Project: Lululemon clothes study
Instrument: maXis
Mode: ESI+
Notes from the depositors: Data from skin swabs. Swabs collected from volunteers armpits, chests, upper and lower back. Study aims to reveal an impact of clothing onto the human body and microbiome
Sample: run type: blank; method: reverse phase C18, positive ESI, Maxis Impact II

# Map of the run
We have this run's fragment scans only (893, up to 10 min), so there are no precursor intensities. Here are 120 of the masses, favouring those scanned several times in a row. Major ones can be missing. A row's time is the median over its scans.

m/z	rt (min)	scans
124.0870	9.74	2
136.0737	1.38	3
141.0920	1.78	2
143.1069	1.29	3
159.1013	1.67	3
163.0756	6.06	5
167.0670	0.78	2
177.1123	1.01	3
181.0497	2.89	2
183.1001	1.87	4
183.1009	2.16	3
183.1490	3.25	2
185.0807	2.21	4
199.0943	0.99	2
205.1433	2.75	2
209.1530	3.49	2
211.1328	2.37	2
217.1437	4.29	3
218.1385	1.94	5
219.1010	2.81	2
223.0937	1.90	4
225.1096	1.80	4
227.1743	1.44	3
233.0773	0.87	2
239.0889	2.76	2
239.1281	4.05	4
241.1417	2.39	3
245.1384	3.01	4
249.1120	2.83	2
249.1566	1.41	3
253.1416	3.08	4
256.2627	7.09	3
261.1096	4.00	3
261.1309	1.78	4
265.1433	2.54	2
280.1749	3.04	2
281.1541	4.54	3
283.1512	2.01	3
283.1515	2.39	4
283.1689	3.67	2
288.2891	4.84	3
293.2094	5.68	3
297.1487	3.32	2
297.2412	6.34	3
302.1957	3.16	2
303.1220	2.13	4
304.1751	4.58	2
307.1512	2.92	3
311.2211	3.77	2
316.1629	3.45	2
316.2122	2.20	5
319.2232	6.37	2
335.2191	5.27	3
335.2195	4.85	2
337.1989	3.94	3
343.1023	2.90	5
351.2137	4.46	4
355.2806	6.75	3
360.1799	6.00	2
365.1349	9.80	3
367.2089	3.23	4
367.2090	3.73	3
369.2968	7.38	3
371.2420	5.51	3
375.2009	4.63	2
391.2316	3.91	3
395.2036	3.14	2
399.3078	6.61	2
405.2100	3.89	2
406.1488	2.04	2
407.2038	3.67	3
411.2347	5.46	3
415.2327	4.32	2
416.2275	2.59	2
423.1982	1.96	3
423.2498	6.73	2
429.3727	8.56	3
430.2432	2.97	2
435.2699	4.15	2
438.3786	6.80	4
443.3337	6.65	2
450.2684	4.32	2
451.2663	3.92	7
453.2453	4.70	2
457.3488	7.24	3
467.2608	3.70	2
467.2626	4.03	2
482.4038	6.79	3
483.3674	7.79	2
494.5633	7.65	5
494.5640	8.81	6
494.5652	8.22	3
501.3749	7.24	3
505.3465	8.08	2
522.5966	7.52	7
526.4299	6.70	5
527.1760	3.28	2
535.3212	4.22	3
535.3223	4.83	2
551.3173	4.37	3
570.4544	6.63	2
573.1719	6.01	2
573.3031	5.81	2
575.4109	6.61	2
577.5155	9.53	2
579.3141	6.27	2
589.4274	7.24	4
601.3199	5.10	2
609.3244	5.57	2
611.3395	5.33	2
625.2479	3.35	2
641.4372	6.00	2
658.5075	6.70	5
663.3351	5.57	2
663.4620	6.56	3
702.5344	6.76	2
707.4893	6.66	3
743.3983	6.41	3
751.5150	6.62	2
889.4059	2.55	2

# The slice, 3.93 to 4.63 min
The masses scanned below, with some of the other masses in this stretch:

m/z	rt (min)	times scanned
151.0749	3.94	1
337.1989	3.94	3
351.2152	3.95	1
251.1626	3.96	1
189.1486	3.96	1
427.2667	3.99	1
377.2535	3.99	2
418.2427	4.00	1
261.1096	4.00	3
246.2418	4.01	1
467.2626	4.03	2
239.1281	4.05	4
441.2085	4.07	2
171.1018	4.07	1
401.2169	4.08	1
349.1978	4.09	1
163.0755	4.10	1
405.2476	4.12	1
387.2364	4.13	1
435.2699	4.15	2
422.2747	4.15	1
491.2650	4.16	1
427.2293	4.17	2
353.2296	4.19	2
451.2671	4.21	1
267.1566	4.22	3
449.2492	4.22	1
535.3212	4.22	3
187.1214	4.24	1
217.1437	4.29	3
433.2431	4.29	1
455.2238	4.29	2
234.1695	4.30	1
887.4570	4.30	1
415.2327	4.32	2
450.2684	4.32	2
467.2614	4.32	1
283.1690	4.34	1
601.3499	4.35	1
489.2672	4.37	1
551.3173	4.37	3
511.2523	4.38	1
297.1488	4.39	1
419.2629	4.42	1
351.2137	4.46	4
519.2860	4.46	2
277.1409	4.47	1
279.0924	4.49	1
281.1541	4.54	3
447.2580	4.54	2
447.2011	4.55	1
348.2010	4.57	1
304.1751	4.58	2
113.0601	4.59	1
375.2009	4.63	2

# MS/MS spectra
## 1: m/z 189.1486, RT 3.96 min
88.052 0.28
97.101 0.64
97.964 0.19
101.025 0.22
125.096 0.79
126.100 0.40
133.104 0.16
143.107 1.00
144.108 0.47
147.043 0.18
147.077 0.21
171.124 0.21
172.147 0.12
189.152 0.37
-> Likely formula C10H20O3 ([M+H]+, ion C10H21O3+).
Possible structures for C10H20O3 [M+H]+ (probability): 0.44 ethyl 8-hydroxyoctanoate, CCOC(=O)CCCCCCCO | 0.03 r-ethyl-3-hydroxyoctanoate, CCCCCC(O)CC(=O)OCC | 0.53 something else
Fragment ions: 97.101 C7H13+ loss of C3H8O3 | 125.096 C8H13O+ | 143.107 C8H15O2+ loss of C2H6O

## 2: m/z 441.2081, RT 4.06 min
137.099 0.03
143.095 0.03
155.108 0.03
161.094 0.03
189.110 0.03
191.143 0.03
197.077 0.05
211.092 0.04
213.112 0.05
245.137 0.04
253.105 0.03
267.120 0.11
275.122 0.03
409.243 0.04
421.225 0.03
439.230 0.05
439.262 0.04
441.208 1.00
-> Ion formula probably C20H34NaO9+.
Fragment ions: 155.108 C9H15O2+ | 197.077 C8H14NaO4+ | 211.092 C9H16NaO4+ | 441.208 precursor

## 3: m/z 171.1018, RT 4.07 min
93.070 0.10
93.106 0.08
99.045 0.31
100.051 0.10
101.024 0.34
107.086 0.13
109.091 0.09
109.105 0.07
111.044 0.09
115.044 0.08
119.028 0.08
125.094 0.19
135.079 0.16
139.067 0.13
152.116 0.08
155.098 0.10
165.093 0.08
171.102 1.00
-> Likely formula C9H14O3 ([M+H]+, ion C9H15O3+).

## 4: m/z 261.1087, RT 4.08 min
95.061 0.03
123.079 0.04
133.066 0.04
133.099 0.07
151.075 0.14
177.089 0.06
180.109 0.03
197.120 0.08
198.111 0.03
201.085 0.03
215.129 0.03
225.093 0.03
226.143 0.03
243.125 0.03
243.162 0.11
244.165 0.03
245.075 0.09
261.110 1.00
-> Ion formula probably C13H18NaO4+. Another ion of the same compound would help confirm this.

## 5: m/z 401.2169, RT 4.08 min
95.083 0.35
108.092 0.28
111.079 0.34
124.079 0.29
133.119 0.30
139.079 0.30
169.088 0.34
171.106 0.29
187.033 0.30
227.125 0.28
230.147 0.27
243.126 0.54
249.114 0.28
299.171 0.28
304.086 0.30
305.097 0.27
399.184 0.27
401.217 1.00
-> Ion formula probably C20H33O8+. Another ion of the same compound would help confirm this. Some main peaks are unassigned, so the spectrum may be mixed.

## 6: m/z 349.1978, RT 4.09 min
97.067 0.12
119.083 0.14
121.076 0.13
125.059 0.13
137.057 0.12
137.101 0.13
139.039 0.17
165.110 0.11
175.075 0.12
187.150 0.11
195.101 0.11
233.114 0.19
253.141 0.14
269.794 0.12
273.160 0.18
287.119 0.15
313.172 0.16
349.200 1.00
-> Ion formula probably C20H29O5+. A better scan would help confirm this. Some main peaks are unassigned, so the spectrum may be mixed.

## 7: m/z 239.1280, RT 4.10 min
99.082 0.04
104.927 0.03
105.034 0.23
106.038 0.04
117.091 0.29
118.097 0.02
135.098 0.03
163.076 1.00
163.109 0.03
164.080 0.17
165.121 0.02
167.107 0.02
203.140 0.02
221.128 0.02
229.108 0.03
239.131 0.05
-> Likely formula C13H18O4 ([M+H]+, ion C13H19O4+). Class: Benzene and substituted derivatives.
Fragment ions: 99.082 C6H11O+ loss of C7H8O3 | 105.034 C7H5O+ loss of C6H14O3 | 117.091 C6H13O2+ loss of C7H6O2 | 163.076 C10H11O2+ loss of C3H8O2

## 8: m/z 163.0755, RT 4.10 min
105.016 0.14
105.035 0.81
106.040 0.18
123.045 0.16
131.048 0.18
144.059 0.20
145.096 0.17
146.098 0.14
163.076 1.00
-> Likely formula C10H10O2 ([M+H]+, ion C10H11O2+). A better scan would help confirm this.
Possible structures for C10H10O2 [M+H]+ (probability): 0.24 Benzoylacetone, CC(=O)CC(=O)c1ccccc1 | 0.04 Allyl benzoate, C=CCOC(=O)c1ccccc1 | 0.03 1-(7-methoxycyclohepta-1,3,4,6-tetraen-1-yl)ethanone, COC1=CC=C=CC=C1C(C)=O | 0.69 something else
Fragment ions: 105.035 C7H5O+ loss of C3H6O | 123.045 C7H7O2+ loss of C3H4 | 131.048 C9H7O+ loss of CH4O | 163.076 precursor

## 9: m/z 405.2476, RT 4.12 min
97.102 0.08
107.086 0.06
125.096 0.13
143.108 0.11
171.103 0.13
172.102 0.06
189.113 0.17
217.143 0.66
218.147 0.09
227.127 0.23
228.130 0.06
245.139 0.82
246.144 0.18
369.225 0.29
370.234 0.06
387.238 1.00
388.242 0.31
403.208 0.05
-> Ion formula probably C20H37O8+.
Fragment ions: 97.102 C7H13+ | 107.086 C8H11+ | 125.096 C8H13O+ | 143.108 C8H15O2+ | 171.103 C9H15O3+ | 189.113 C9H17O4+ | 217.143 C11H21O4+ loss of C9H16O4 | 227.127 C12H19O4+ loss of C8H18O4 | 245.139 C12H21O5+ loss of C8H16O3 | 369.225 C20H33O6+ loss of 2 H2O | 387.238 C20H35O7+ loss of H2O

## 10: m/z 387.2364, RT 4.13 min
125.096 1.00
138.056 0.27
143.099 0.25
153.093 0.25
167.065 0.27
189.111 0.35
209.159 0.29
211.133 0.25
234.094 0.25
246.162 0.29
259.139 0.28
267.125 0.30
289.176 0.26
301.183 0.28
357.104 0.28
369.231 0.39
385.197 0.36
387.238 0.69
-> Composition C20H35O7+; not identified further. Another ion of the same compound would help confirm this. Some main peaks are unassigned, so the spectrum may be mixed.

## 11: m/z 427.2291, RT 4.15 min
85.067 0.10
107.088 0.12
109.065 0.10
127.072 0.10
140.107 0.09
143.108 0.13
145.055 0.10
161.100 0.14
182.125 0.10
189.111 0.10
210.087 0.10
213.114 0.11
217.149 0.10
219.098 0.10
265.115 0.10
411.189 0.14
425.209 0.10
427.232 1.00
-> Composition C20H36NaO8+; not identified further. Another ion of the same compound would help confirm this.

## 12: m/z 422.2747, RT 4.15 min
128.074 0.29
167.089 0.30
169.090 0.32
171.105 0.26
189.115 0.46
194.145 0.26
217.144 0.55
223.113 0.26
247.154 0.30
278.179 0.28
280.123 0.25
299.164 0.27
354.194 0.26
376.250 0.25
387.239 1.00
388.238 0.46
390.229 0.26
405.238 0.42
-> Composition C20H40NO8+; not identified further. Class: Fatty Acyls. A better scan would help confirm this.
Fragment ions: 217.144 C11H21O4+ | 223.113 C16H15O+ | 247.154 C12H23O5+ loss of C8H17NO3 | 387.239 C20H35O7+ loss of H2O + NH3 | 388.238 C19H34NO7+

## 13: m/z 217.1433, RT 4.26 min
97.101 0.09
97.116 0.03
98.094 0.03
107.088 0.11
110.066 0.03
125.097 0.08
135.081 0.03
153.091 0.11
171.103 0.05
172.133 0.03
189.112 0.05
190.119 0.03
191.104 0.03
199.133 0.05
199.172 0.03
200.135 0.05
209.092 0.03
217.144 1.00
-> Likely formula C11H20O4 ([M+H]+, ion C11H21O4+).

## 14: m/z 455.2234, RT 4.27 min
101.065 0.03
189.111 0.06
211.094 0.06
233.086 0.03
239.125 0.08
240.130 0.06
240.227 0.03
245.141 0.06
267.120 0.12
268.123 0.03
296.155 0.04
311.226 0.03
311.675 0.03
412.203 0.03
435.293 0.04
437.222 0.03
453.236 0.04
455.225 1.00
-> Ion formula probably C21H36NaO9+.
Fragment ions: 189.111 C9H17O4+ | 245.141 C12H21O5+ | 311.226 C18H31O4+ loss of C3H5NaO5 | 455.225 precursor

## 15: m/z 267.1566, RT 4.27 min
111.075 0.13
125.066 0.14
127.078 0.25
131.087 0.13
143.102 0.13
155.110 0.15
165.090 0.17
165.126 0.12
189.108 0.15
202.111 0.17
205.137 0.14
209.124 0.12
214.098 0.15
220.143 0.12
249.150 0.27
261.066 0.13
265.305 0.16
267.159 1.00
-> Ion formula probably C15H23O4+. A better scan would help confirm this. Some main peaks are unassigned, so the spectrum may be mixed.

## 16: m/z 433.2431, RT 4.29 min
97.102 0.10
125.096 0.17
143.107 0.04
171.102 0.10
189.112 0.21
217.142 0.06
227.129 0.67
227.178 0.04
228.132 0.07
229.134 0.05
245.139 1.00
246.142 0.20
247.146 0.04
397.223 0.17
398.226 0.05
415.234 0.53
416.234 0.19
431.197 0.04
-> Ion formula probably C21H37O9+.
Fragment ions: 97.102 C7H13+ | 125.096 C8H13O+ | 143.107 C8H15O2+ | 171.102 C9H15O3+ | 189.112 C9H17O4+ | 217.142 C11H21O4+ | 227.129 C12H19O4+ | 245.139 C12H21O5+ loss of C9H16O4 | 397.223 C21H33O7+ loss of 2 H2O | 415.234 C21H35O8+ loss of H2O

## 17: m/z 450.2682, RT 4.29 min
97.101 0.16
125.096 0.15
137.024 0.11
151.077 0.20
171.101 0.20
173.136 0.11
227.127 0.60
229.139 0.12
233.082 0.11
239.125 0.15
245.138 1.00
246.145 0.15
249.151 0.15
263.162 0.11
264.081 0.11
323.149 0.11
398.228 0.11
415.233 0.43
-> Ion formula probably C21H40NO9+.
Fragment ions: 97.101 C7H13+ | 125.096 C8H13O+ | 137.024 C7H5O3+ | 151.077 C9H11O2+ | 171.101 C9H15O3+ | 227.127 C12H19O4+ | 233.082 C13H13O4+ | 245.138 C12H21O5+ | 415.233 C21H35O8+ loss of H2O + NH3

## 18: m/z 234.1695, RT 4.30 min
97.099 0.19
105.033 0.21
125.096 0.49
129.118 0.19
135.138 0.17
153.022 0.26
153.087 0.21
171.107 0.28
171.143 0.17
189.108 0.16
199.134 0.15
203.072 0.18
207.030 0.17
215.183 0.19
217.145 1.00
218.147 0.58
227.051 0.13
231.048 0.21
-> Appears at about the same time as scan 13, and the two masses fit one molecule, C11H20O4, as [M+H]+ there and [M+NH4]+ here. So this ion is probably C11H24NO4+.

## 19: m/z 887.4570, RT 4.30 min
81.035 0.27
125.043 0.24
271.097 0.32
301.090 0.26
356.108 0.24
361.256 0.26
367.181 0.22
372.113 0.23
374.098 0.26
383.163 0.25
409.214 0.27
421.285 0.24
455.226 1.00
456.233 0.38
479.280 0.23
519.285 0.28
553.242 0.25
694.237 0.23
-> Ion formula probably C42H72NaO18+.
Fragment ions: 81.035 C5H5O+ | 125.043 C3H9O5+ | 519.285 C25H43O11+ | 553.242 C22H42NaO14+

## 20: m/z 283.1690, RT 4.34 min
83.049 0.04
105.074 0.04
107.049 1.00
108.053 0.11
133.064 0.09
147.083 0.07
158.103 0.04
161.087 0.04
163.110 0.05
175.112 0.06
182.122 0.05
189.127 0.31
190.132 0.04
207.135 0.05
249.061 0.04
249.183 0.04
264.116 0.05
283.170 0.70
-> Likely formula C19H22O2 ([M+H]+, ion C19H23O2+). A better scan would help confirm this.
Fragment ions: 107.049 C7H7O+ loss of C12H16O | 133.064 C9H9O+ loss of C10H14O | 163.110 C11H15O+ loss of C8H8O | 175.112 C12H15O+ loss of C7H8O | 189.127 C13H17O+ loss of C6H6O | 283.170 precursor

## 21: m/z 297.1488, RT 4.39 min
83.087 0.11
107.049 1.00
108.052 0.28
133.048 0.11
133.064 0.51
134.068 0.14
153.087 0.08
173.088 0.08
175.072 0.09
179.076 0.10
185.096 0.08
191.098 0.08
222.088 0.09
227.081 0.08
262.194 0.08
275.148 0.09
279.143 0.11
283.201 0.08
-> Composition C19H21O3+; not identified further.
Fragment ions: 83.087 C6H11+ | 107.049 C7H7O+ loss of C12H14O2 | 133.064 C9H9O+ loss of C10H12O2 | 185.096 C13H13O+ loss of C6H8O2

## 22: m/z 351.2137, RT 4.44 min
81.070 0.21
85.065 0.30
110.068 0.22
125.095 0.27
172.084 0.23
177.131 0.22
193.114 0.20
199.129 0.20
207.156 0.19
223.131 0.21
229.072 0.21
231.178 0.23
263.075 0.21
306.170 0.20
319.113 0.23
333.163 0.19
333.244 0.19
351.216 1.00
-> Ion formula probably C20H31O5+. A better scan would help confirm this. Some main peaks are unassigned, so the spectrum may be mixed.

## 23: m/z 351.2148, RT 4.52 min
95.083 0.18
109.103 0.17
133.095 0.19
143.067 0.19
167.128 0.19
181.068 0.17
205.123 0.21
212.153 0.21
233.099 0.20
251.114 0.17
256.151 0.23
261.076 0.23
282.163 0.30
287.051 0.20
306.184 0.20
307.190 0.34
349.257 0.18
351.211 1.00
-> Low-mass fragments fit 109.103 C8H13+.

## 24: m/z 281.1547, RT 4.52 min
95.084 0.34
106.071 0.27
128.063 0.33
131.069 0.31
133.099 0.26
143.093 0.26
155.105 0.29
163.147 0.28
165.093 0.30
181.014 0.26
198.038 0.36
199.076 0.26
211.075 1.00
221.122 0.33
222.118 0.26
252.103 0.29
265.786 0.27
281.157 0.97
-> Ion formula probably C19H21O2+. A better scan would help confirm this. Some main peaks are unassigned, so the spectrum may be mixed.

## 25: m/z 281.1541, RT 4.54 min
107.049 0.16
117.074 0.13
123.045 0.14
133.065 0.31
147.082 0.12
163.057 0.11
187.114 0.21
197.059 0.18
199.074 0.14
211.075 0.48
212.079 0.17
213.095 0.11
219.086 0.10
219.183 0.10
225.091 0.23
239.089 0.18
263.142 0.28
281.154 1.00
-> Composition C19H21O2+; not identified further.

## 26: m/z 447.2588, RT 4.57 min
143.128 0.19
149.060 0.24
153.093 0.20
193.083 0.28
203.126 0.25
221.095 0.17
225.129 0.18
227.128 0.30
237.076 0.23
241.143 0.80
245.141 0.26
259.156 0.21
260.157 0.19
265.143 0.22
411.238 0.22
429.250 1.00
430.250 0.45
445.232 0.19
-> Ion formula probably C22H39O9+.
Fragment ions: 149.060 C9H9O2+ | 153.093 C9H13O2+ | 203.126 C10H19O4+ | 221.095 C16H13O+ | 225.129 C16H17O+ | 227.128 C12H19O4+ | 237.076 C12H13O5+ | 241.143 C13H21O4+ | 245.141 C12H21O5+ | 259.156 C13H23O5+ loss of C9H16O4 | 411.238 C22H35O7+ loss of 2 H2O | 429.250 C22H37O8+ loss of H2O

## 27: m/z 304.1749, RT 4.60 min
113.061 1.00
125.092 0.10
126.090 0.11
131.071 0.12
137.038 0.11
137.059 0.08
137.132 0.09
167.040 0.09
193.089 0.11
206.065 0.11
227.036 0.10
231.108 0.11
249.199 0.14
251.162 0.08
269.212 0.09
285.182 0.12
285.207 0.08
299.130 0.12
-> Ion formula probably C14H26NO6+. A better scan would help confirm this.
Possible structures for C14H22O6 [M+NH4]+ (probability): 0.18 C=C(C)C(=O)OCCOCCOCCOC(=O)C(=C)C | 0.82 something else
Fragment ions: 113.061 C6H9O2+ loss of C8H17NO4 | 126.090 C7H12NO+ loss of C7H14O5 | 131.071 C6H11O3+ loss of C8H15NO3 | 137.059 C8H9O2+ | 137.132 C10H17+ loss of C4H9NO6 | 206.065 C7H12NO6+ loss of C7H14

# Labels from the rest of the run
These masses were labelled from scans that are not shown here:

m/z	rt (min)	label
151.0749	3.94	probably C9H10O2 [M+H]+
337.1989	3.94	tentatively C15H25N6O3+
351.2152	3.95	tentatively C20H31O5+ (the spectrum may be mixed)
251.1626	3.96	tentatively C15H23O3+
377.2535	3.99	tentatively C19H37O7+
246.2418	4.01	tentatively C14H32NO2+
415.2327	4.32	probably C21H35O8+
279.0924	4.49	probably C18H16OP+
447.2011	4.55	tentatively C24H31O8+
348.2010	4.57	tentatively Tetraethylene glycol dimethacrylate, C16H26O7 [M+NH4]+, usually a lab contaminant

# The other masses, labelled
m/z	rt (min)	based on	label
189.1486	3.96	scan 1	probably C10H20O3 [M+H]+
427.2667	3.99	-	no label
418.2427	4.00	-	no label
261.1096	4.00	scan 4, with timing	probably [M+Na]+ of the molecule that gives 239.1281 (C13H18O4)
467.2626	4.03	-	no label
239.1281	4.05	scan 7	probably C13H18O4 [M+H]+
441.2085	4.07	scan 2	tentatively C20H34NaO9+
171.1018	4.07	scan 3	probably C9H14O3 [M+H]+
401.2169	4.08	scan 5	tentatively C20H33O8+ (the spectrum may be mixed)
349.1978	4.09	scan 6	tentatively C20H29O5+ (the spectrum may be mixed)
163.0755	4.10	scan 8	probably C10H10O2 [M+H]+
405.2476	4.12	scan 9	tentatively C20H37O8+
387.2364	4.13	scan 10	probably C20H35O7+ (the spectrum may be mixed)
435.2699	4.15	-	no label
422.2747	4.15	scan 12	probably C20H40NO8+
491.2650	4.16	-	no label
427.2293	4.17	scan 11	probably C20H36NaO8+
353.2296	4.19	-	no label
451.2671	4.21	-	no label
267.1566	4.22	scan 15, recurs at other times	tentatively C15H23O4+ (the spectrum may be mixed) (perhaps background, or a peak's tail)
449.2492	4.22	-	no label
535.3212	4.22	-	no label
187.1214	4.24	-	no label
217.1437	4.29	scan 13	probably C11H20O4 [M+H]+
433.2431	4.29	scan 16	tentatively C21H37O9+
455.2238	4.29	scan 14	tentatively C21H36NaO9+
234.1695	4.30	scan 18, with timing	probably [M+NH4]+ of the molecule that gives 217.1437 (C11H20O4)
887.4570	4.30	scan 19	tentatively C42H72NaO18+
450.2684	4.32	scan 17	tentatively C21H40NO9+
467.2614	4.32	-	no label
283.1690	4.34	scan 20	probably C19H22O2 [M+H]+
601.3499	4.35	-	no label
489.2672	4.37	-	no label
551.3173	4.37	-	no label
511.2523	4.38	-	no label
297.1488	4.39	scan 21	C19H21O3+
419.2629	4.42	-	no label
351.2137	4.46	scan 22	tentatively C20H31O5+ (the spectrum may be mixed)
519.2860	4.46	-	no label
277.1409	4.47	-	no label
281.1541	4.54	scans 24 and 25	tentatively C19H21O2+ (the spectrum may be mixed)
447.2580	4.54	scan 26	tentatively C22H39O9+
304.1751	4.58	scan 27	tentatively C14H26NO6+
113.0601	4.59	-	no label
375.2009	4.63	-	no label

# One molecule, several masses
- At 4.05 min, 2 masses probably come from one molecule, C13H18O4: 239.1281 [M+H]+ and 261.1096 [M+Na]+.
- At 4.29 min, 2 masses probably come from one molecule, C11H20O4: 217.1437 [M+H]+ and 234.1695 [M+NH4]+.